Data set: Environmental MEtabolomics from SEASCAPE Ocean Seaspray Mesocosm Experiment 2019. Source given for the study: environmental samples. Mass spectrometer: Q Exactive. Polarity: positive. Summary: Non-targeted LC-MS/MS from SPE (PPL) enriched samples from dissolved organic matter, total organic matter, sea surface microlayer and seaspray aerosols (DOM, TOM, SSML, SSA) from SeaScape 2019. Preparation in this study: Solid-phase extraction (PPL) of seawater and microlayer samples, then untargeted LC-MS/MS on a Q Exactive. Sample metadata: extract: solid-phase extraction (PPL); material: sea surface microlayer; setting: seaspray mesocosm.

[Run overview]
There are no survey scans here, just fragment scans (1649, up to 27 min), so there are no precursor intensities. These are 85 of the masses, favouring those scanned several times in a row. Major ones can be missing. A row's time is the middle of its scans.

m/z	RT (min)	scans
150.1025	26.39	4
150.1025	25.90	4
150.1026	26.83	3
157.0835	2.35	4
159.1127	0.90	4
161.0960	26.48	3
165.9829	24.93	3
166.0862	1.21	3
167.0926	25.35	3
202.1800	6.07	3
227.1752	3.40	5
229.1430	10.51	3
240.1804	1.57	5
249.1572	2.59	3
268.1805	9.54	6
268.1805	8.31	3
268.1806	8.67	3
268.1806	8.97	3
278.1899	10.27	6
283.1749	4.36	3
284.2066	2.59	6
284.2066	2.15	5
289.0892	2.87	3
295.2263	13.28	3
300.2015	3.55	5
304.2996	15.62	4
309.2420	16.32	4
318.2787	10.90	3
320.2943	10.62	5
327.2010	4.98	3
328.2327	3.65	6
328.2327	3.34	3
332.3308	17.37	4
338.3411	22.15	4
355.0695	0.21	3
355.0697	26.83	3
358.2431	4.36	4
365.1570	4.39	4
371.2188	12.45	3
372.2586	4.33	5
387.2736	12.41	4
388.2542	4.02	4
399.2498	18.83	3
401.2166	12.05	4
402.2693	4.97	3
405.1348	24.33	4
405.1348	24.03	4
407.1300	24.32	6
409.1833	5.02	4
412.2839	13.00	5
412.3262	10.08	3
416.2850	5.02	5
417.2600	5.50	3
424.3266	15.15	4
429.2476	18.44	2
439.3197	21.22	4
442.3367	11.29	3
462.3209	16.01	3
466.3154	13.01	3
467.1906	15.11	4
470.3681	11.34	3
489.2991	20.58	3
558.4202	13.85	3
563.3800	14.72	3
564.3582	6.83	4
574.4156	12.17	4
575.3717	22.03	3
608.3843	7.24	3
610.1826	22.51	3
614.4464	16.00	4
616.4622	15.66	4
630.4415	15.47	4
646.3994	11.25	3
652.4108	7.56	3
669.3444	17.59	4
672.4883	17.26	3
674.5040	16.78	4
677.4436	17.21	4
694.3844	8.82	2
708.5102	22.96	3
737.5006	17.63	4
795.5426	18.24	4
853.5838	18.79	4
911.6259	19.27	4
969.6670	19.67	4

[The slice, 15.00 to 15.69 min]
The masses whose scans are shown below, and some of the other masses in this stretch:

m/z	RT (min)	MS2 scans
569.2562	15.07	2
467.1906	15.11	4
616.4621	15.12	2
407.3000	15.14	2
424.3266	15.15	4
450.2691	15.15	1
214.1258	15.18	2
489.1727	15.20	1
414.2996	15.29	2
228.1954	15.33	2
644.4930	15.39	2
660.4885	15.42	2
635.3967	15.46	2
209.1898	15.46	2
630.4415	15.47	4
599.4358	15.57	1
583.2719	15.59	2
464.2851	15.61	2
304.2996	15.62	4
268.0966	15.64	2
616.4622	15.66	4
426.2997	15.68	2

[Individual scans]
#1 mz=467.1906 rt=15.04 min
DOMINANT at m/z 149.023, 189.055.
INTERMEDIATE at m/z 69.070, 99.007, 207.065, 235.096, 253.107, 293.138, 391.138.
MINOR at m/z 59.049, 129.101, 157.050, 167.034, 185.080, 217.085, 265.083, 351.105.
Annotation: Ion formula C23H31O10+; adduct and structure open.
Peak assignments: m/z 69.070 C5H9+ | m/z 99.007 C4H3O3+ | m/z 149.023 C8H5O3+ | m/z 157.050 C7H9O4+ | m/z 167.034 C8H7O4+ | m/z 185.080 C9H13O4+ | m/z 189.055 C11H9O3+ | m/z 207.065 C11H11O4+ | m/z 235.096 C13H15O4+ | m/z 253.107 C13H17O5+ | m/z 293.138 C16H21O5+ (loss of C7H10O5) | m/z 391.138 C20H23O8+ (loss of C3H8O2)

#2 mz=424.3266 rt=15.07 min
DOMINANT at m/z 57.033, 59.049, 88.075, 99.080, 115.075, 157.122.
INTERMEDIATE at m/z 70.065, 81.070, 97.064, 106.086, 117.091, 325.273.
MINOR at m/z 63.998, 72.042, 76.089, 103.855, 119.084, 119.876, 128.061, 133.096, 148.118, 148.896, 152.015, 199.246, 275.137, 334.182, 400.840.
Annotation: Ion formula C21H46NO7+; adduct and structure open. Likely class: Organooxygen compounds.
Peak assignments: m/z 57.033 C3H5O+ | m/z 59.049 C3H7O+ | m/z 81.070 C6H9+ | m/z 97.064 C6H9O+ | m/z 99.080 C6H11O+ | m/z 115.075 C6H11O2+ | m/z 117.091 C6H13O2+ | m/z 157.122 C9H17O2+ | m/z 325.273 C20H37O3+

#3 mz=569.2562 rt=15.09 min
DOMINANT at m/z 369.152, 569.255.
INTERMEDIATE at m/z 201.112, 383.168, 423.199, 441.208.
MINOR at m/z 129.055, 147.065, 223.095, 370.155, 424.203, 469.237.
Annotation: Likely formula C26H42O12 ([M+Na]+, ion C26H42NaO12+). Likely class: Carboxylic acids and derivatives.
Peak assignments: m/z 129.055 C6H9O3+ | m/z 147.065 C6H11O4+ | m/z 201.112 C10H17O4+ | m/z 223.095 C10H16NaO4+ | m/z 369.152 C16H26NaO8+ | m/z 383.168 C17H28NaO8+ (loss of C9H14O4) | m/z 423.199 C20H32NaO8+ (loss of C6H10O4) | m/z 441.208 C20H34NaO9+ (loss of C6H8O3) | m/z 569.255 C26H42NaO12+ (precursor)

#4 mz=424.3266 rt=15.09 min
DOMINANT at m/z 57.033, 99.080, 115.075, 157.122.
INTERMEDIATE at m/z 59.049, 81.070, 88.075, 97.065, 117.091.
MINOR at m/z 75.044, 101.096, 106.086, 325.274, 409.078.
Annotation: Ion formula C21H46NO7+; adduct and structure open. Likely class: Organooxygen compounds.
Peak assignments: m/z 57.033 C3H5O+ | m/z 59.049 C3H7O+ | m/z 75.044 C3H7O2+ | m/z 81.070 C6H9+ | m/z 97.065 C6H9O+ | m/z 99.080 C6H11O+ | m/z 101.096 C6H13O+ | m/z 115.075 C6H11O2+ | m/z 117.091 C6H13O2+ | m/z 157.122 C9H17O2+ | m/z 325.274 C20H37O3+

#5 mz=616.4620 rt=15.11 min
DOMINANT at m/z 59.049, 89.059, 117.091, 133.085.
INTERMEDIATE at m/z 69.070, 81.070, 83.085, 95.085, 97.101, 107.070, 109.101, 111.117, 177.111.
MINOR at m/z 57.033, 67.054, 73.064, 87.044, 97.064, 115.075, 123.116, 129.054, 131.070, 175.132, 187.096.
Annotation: Likely formula C30H62O11 ([M+NH4]+, ion C30H66NO11+). Likely class: Organooxygen compounds.
Structure candidates for C30H62O11 [M+NH4]+, most likely first: CCCCCCCCCCC(O)COCCOCCOCCOCCOCCOCCOCCOCCOCCO: 0.09 | CCCCCCCCOCC(C)OCC(C)OCCOCCOCCOCCOCCOCCOCCOCCO (in silico): 0.09 | none of these: 0.82
Peak assignments: m/z 57.033 C3H5O+ | m/z 59.049 C3H7O+ | m/z 67.054 C5H7+ | m/z 69.070 C5H9+ | m/z 73.064 C4H9O+ | m/z 81.070 C6H9+ | m/z 83.085 C6H11+ | m/z 87.044 C4H7O2+ | m/z 89.059 C4H9O2+ | m/z 95.085 C7H11+ | m/z 97.064 C6H9O+ | m/z 97.101 C7H13+ | m/z 107.070 C4H11O3+ | m/z 109.101 C8H13+ | m/z 111.117 C8H15+ | m/z 115.075 C6H11O2+ | m/z 117.091 C6H13O2+ | m/z 129.054 C6H9O3+ | m/z 131.070 C6H11O3+ | m/z 133.085 C6H13O3+ | m/z 175.132 C9H19O3+ | m/z 177.111 C8H17O4+

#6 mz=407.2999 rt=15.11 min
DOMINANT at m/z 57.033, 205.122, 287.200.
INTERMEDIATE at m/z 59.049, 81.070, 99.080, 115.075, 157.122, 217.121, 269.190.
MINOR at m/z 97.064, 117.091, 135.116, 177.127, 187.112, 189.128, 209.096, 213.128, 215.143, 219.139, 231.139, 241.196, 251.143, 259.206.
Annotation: Ion formula C21H43O7+; adduct and structure open. Likely class: Organooxygen compounds.
Peak assignments: m/z 57.033 C3H5O+ | m/z 59.049 C3H7O+ | m/z 81.070 C6H9+ | m/z 97.064 C6H9O+ | m/z 99.080 C6H11O+ | m/z 115.075 C6H11O2+ | m/z 117.091 C6H13O2+ | m/z 135.116 C10H15+ | m/z 157.122 C9H17O2+ | m/z 177.127 C12H17O+ | m/z 187.112 C13H15O+ | m/z 189.128 C13H17O+ | m/z 205.122 C13H17O2+ | m/z 215.143 C15H19O+ | m/z 217.121 C14H17O2+

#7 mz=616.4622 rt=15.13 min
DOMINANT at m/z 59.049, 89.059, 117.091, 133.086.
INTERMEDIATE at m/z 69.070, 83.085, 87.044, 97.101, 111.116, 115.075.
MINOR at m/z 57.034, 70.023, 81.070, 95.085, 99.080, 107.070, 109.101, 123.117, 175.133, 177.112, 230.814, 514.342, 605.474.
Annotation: [M+NH4]+ of C30H62O11; best candidate, uncertain: PPG (10), CC(O)COC(C)COC(C)COC(C)COC(C)COC(C)COC(C)COC(C)COC(C)COC(C)CO. Likely class: Organooxygen compounds. A better scan would help confirm this.
Structure candidates for C30H62O11 [M+NH4]+, most likely first: PPG (10), CC(O)COC(C)COC(C)COC(C)COC(C)COC(C)COC(C)COC(C)COC(C)COC(C)CO: 0.56 | none of these: 0.44
Peak assignments: m/z 57.034 C3H5O+ | m/z 59.049 C3H7O+ | m/z 69.070 C5H9+ | m/z 81.070 C6H9+ | m/z 83.085 C6H11+ | m/z 87.044 C4H7O2+ | m/z 89.059 C4H9O2+ | m/z 95.085 C7H11+ | m/z 97.101 C7H13+ | m/z 107.070 C4H11O3+ | m/z 109.101 C8H13+ | m/z 111.116 C8H15+ | m/z 115.075 C6H11O2+ | m/z 117.091 C6H13O2+ | m/z 123.117 C9H15+ | m/z 133.086 C6H13O3+ | m/z 175.133 C9H19O3+ | m/z 177.112 C8H17O4+

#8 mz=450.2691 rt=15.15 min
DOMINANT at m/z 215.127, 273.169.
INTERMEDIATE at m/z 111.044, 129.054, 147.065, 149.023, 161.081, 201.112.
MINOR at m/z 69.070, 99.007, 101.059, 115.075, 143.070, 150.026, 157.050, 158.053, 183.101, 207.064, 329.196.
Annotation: Likely formula C21H36O9 ([M+NH4]+, ion C21H40NO9+).
Peak assignments: m/z 101.059 C5H9O2+ | m/z 111.044 C6H7O2+ | m/z 115.075 C6H11O2+ | m/z 129.054 C6H9O3+ | m/z 143.070 C7H11O3+ | m/z 147.065 C6H11O4+ | m/z 149.023 C8H5O3+ | m/z 157.050 C7H9O4+ | m/z 161.081 C7H13O4+ | m/z 183.101 C10H15O3+ | m/z 201.112 C10H17O4+ | m/z 207.064 C11H11O4+ | m/z 215.127 C11H19O4+ | m/z 273.169 C14H25O5+ (loss of C7H15NO4)

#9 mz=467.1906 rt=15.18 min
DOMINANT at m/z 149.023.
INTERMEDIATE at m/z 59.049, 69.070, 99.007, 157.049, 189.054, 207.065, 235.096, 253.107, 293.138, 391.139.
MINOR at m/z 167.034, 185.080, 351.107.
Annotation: Ion formula C23H31O10+; adduct and structure open.
Peak assignments: m/z 59.049 C3H7O+ | m/z 69.070 C5H9+ | m/z 99.007 C4H3O3+ | m/z 149.023 C8H5O3+ | m/z 157.049 C7H9O4+ | m/z 167.034 C8H7O4+ | m/z 185.080 C9H13O4+ | m/z 189.054 C11H9O3+ | m/z 207.065 C11H11O4+ | m/z 235.096 C13H15O4+ | m/z 253.107 C13H17O5+ | m/z 293.138 C16H21O5+ (loss of C7H10O5) | m/z 391.139 C20H23O8+ (loss of C3H8O2)

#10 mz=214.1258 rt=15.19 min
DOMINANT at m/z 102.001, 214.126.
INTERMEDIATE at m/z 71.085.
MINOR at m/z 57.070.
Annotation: Octhilinone, CCCCCCCCn1sccc1=O; C11H19NOS, [M+H]+. No standard was run.
Structure candidates for C11H19NOS [M+H]+, most likely first: Octhilinone, CCCCCCCCn1sccc1=O: 0.97 | none of these: 0.03
Peak assignments: m/z 57.070 C4H9+ (*CCCC) | m/z 71.085 C5H11+ (*CCCCC) | m/z 102.001 C3H4NOS+ (loss of C8H16) | m/z 214.126 C11H20NOS+ (precursor)

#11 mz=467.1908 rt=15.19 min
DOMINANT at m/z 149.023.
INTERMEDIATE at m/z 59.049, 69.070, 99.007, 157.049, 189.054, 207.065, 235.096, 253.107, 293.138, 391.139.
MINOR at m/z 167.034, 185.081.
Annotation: Ion formula C23H31O10+; adduct and structure open.
Peak assignments: m/z 59.049 C3H7O+ | m/z 69.070 C5H9+ | m/z 99.007 C4H3O3+ | m/z 149.023 C8H5O3+ | m/z 157.049 C7H9O4+ | m/z 167.034 C8H7O4+ | m/z 185.081 C9H13O4+ | m/z 189.054 C11H9O3+ | m/z 207.065 C11H11O4+ | m/z 235.096 C13H15O4+ | m/z 253.107 C13H17O5+ | m/z 293.138 C16H21O5+ (loss of C7H10O5) | m/z 391.139 C20H23O8+ (loss of C3H8O2)

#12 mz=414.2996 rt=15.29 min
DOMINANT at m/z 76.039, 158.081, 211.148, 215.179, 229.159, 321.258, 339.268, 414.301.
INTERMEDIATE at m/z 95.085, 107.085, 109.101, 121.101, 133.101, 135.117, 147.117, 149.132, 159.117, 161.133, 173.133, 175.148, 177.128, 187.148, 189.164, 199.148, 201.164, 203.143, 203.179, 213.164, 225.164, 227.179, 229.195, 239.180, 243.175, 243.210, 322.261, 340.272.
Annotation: Likely glycodeoxycholic acid, CC(CCC(=O)NCC(=O)O)C1CCC2C3CCC4CC(O)CCC4(C)C3CC(O)C12C (C26H43NO5, [M+H-2H2O]+). Likely class: Steroids and steroid derivatives.
Structure candidates for C26H43NO5 [M+H-2H2O]+, most likely first: glycodeoxycholic acid, CC(CCC(=O)NCC(=O)O)C1CCC2C3CCC4CC(O)CCC4(C)C3CC(O)C12C: 0.85 | Glycoursodeoxycholic acid, CC(CCC(=O)NCC(=O)O)C1CCC2C3C(O)CC4CC(O)CCC4(C)C3CCC12C: 0.04 | none of these: 0.11
Peak assignments: m/z 76.039 C2H6NO2+ | m/z 95.085 C7H11+ | m/z 107.085 C8H11+ | m/z 109.101 C8H13+ | m/z 121.101 C9H13+ | m/z 133.101 C10H13+ | m/z 135.117 C10H15+ | m/z 147.117 C11H15+ | m/z 149.132 C11H17+ | m/z 158.081 C7H12NO3+ (*C(C)CCC(=O)NCC(=O)O) | m/z 159.117 C12H15+ | m/z 161.133 C12H17+ | m/z 173.133 C13H17+ | m/z 175.148 C13H19+ | m/z 177.128 C12H17O+ | m/z 187.148 C14H19+ | m/z 189.164 C14H21+ | m/z 199.148 C15H19+ | m/z 201.164 C15H21+ | m/z 203.143 C14H19O+ | m/z 203.179 C15H23+ | m/z 211.148 C16H19+ | m/z 213.164 C16H21+ | m/z 215.179 C16H23+ (loss of C10H17NO3) | m/z 225.164 C17H21+ (loss of C9H19NO3) | m/z 227.179 C17H23+ (loss of C9H17NO3) | m/z 229.159 C16H21O+ (loss of C10H19NO2) | m/z 229.195 C17H25+ (loss of C9H15NO3) | m/z 239.180 C18H23+ (loss of C8H17NO3) | m/z 243.175 C17H23O+ (loss of C9H17NO2) | m/z 243.210 C18H27+ (loss of C8H13NO3) | m/z 321.258 C24H33+ (loss of C2H7NO3) | m/z 339.268 C24H35O+ (loss of C2H5NO2) | m/z 414.301 C26H40NO3+ (precursor)

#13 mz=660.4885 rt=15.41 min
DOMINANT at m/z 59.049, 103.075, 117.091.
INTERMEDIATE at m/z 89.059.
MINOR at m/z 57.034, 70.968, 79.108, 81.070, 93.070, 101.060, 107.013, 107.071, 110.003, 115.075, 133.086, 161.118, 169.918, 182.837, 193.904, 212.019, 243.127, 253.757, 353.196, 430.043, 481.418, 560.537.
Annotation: Likely formula C32H66O12 ([M+NH4]+, ion C32H70NO12+). Likely class: Organooxygen compounds.
Structure candidates for C32H66O12 [M+NH4]+, most likely first: CCOCC(O)COC(C)COC(C)COC(C)COC(C)COC(C)COC(C)COC(C)COC(C)COC(C)CO: 0.09 | CC(CO)OCC(C)OCC(C)OCC(C)OCC(C)OCC(C)OCC(C)OCC(C)OCC(C)OCC(C)OCCO (in silico): 0.04 | none of these: 0.87
Peak assignments: m/z 57.034 C3H5O+ | m/z 59.049 C3H7O+ | m/z 81.070 C6H9+ | m/z 89.059 C4H9O2+ | m/z 101.060 C5H9O2+ | m/z 103.075 C5H11O2+ | m/z 107.071 C4H11O3+ | m/z 115.075 C6H11O2+ | m/z 117.091 C6H13O2+ | m/z 133.086 C6H13O3+

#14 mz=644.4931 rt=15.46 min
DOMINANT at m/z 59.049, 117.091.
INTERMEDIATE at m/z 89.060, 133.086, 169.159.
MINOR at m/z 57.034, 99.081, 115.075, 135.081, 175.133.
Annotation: [M+NH4]+ of C32H66O11; best candidate, uncertain: CCOC(C)COC(C)COC(C)COC(C)COC(C)COC(C)COC(C)COC(C)COC(C)COC(C)CO. Likely class: Organooxygen compounds.
Structure candidates for C32H66O11 [M+NH4]+, most likely first: CCOC(C)COC(C)COC(C)COC(C)COC(C)COC(C)COC(C)COC(C)COC(C)COC(C)CO: 0.60 | none of these: 0.40
Peak assignments: m/z 57.034 C3H5O+ | m/z 59.049 C3H7O+ | m/z 89.060 C4H9O2+ | m/z 99.081 C6H11O+ | m/z 115.075 C6H11O2+ | m/z 117.091 C6H13O2+ | m/z 133.086 C6H13O3+ | m/z 135.081 C9H11O+ | m/z 169.159 C11H21O+ | m/z 175.133 C9H19O3+

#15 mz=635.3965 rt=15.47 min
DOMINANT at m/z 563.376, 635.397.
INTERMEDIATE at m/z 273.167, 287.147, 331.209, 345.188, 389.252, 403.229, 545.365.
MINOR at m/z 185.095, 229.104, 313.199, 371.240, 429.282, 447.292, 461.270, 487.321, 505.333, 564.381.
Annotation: Likely formula C30H60O12 ([M+Na]+, ion C30H60NaO12+).
Structure candidates for C30H60O12 [M+Na]+, most likely first: CC(O)COC(C)COC(C)COC(C)COC(C)COC(C)COC(C)COC(C)COC(C)COCCC(=O)O: 0.07 | CC(O)COC(C)COC(C)COC(C)COC(C)COC(C)COC(C)COC(C)COC(C)COC(C)C(=O)O (in silico): 0.03 | none of these: 0.90
Peak assignments: m/z 185.095 C13H13O+ | m/z 229.104 C9H18NaO5+ | m/z 273.167 C12H26NaO5+ | m/z 287.147 C12H24NaO6+ | m/z 331.209 C15H32NaO6+ | m/z 345.188 C15H30NaO7+ | m/z 371.240 C18H36NaO6+ | m/z 389.252 C20H37O7+ | m/z 403.229 C18H36NaO8+ | m/z 429.282 C21H42NaO7+ | m/z 461.270 C21H42NaO9+ (loss of C9H18O3) | m/z 505.333 C24H50NaO9+ (loss of C6H10O3) | m/z 545.365 C27H54NaO9+ (loss of C3H6O3) | m/z 563.376 C27H56NaO10+ (loss of C3H4O2) | m/z 635.397 C30H60NaO12+ (precursor)

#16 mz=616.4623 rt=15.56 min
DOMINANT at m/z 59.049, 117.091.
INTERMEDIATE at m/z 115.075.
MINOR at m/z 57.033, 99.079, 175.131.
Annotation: Likely PPG (10), CC(O)COC(C)COC(C)COC(C)COC(C)COC(C)COC(C)COC(C)COC(C)COC(C)CO (C30H62O11, [M+NH4]+). Likely class: Organooxygen compounds.
Structure candidates for C30H62O11 [M+NH4]+, most likely first: PPG (10), CC(O)COC(C)COC(C)COC(C)COC(C)COC(C)COC(C)COC(C)COC(C)COC(C)CO: 0.80 | CC(O)COC(C)COC(C)COC(C)COC(C)COCC(C)OCC(C)OCC(C)OCC(C)OCC(C)O: 0.06 | none of these: 0.14
Peak assignments: m/z 57.033 C3H5O+ | m/z 59.049 C3H7O+ | m/z 99.079 C6H11O+ | m/z 115.075 C6H11O2+ | m/z 117.091 C6H13O2+

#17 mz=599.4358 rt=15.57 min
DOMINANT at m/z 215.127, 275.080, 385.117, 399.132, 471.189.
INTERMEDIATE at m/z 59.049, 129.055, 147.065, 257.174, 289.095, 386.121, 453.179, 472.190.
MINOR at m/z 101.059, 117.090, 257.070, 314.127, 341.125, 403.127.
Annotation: Best ion formula, uncertain: C30H63O11+. A better scan would help confirm this. Much of the strong signal is not assigned to this ion.

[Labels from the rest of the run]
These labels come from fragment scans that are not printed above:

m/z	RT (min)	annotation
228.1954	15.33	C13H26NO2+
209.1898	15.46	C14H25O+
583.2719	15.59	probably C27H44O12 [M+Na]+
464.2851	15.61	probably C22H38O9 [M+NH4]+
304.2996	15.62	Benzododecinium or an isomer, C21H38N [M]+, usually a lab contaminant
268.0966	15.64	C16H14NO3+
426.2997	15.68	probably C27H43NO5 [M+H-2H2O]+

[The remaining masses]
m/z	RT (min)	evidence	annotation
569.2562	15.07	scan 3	probably C26H42O12 [M+Na]+
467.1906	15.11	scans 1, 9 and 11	C23H31O10+
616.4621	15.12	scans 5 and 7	tentatively PPG (10), C30H62O11 [M+NH4]+, usually a lab contaminant
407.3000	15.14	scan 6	C21H43O7+
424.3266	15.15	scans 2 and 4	C21H46NO7+
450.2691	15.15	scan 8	probably C21H36O9 [M+NH4]+
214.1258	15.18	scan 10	Octhilinone, C11H19NOS [M+H]+, usually a lab contaminant
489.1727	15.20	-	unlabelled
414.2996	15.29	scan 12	likely glycodeoxycholic acid, C26H43NO5 [M+H-2H2O]+
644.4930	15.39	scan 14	tentatively CCOC(C)COC(C)COC(C)COC(C)COC(C)COC(C)COC(C)COC(C)COC(C)COC(C)CO, C32H66O11 [M+NH4]+, usually a lab contaminant
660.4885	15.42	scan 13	probably C32H66O12 [M+NH4]+
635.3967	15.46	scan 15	probably C30H60O12 [M+Na]+
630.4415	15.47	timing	probably [M+NH4]+ of the molecule that gives 635.3967 (C30H60O12)
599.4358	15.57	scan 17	tentatively C30H63O11+ (the spectrum may be mixed)
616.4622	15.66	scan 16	likely PPG (10), C30H62O11 [M+NH4]+, usually a lab contaminant

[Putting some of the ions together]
- At 15.46 min, 2 masses probably come from one molecule, C30H60O12: 635.3967 [M+Na]+ and 630.4415 [M+NH4]+.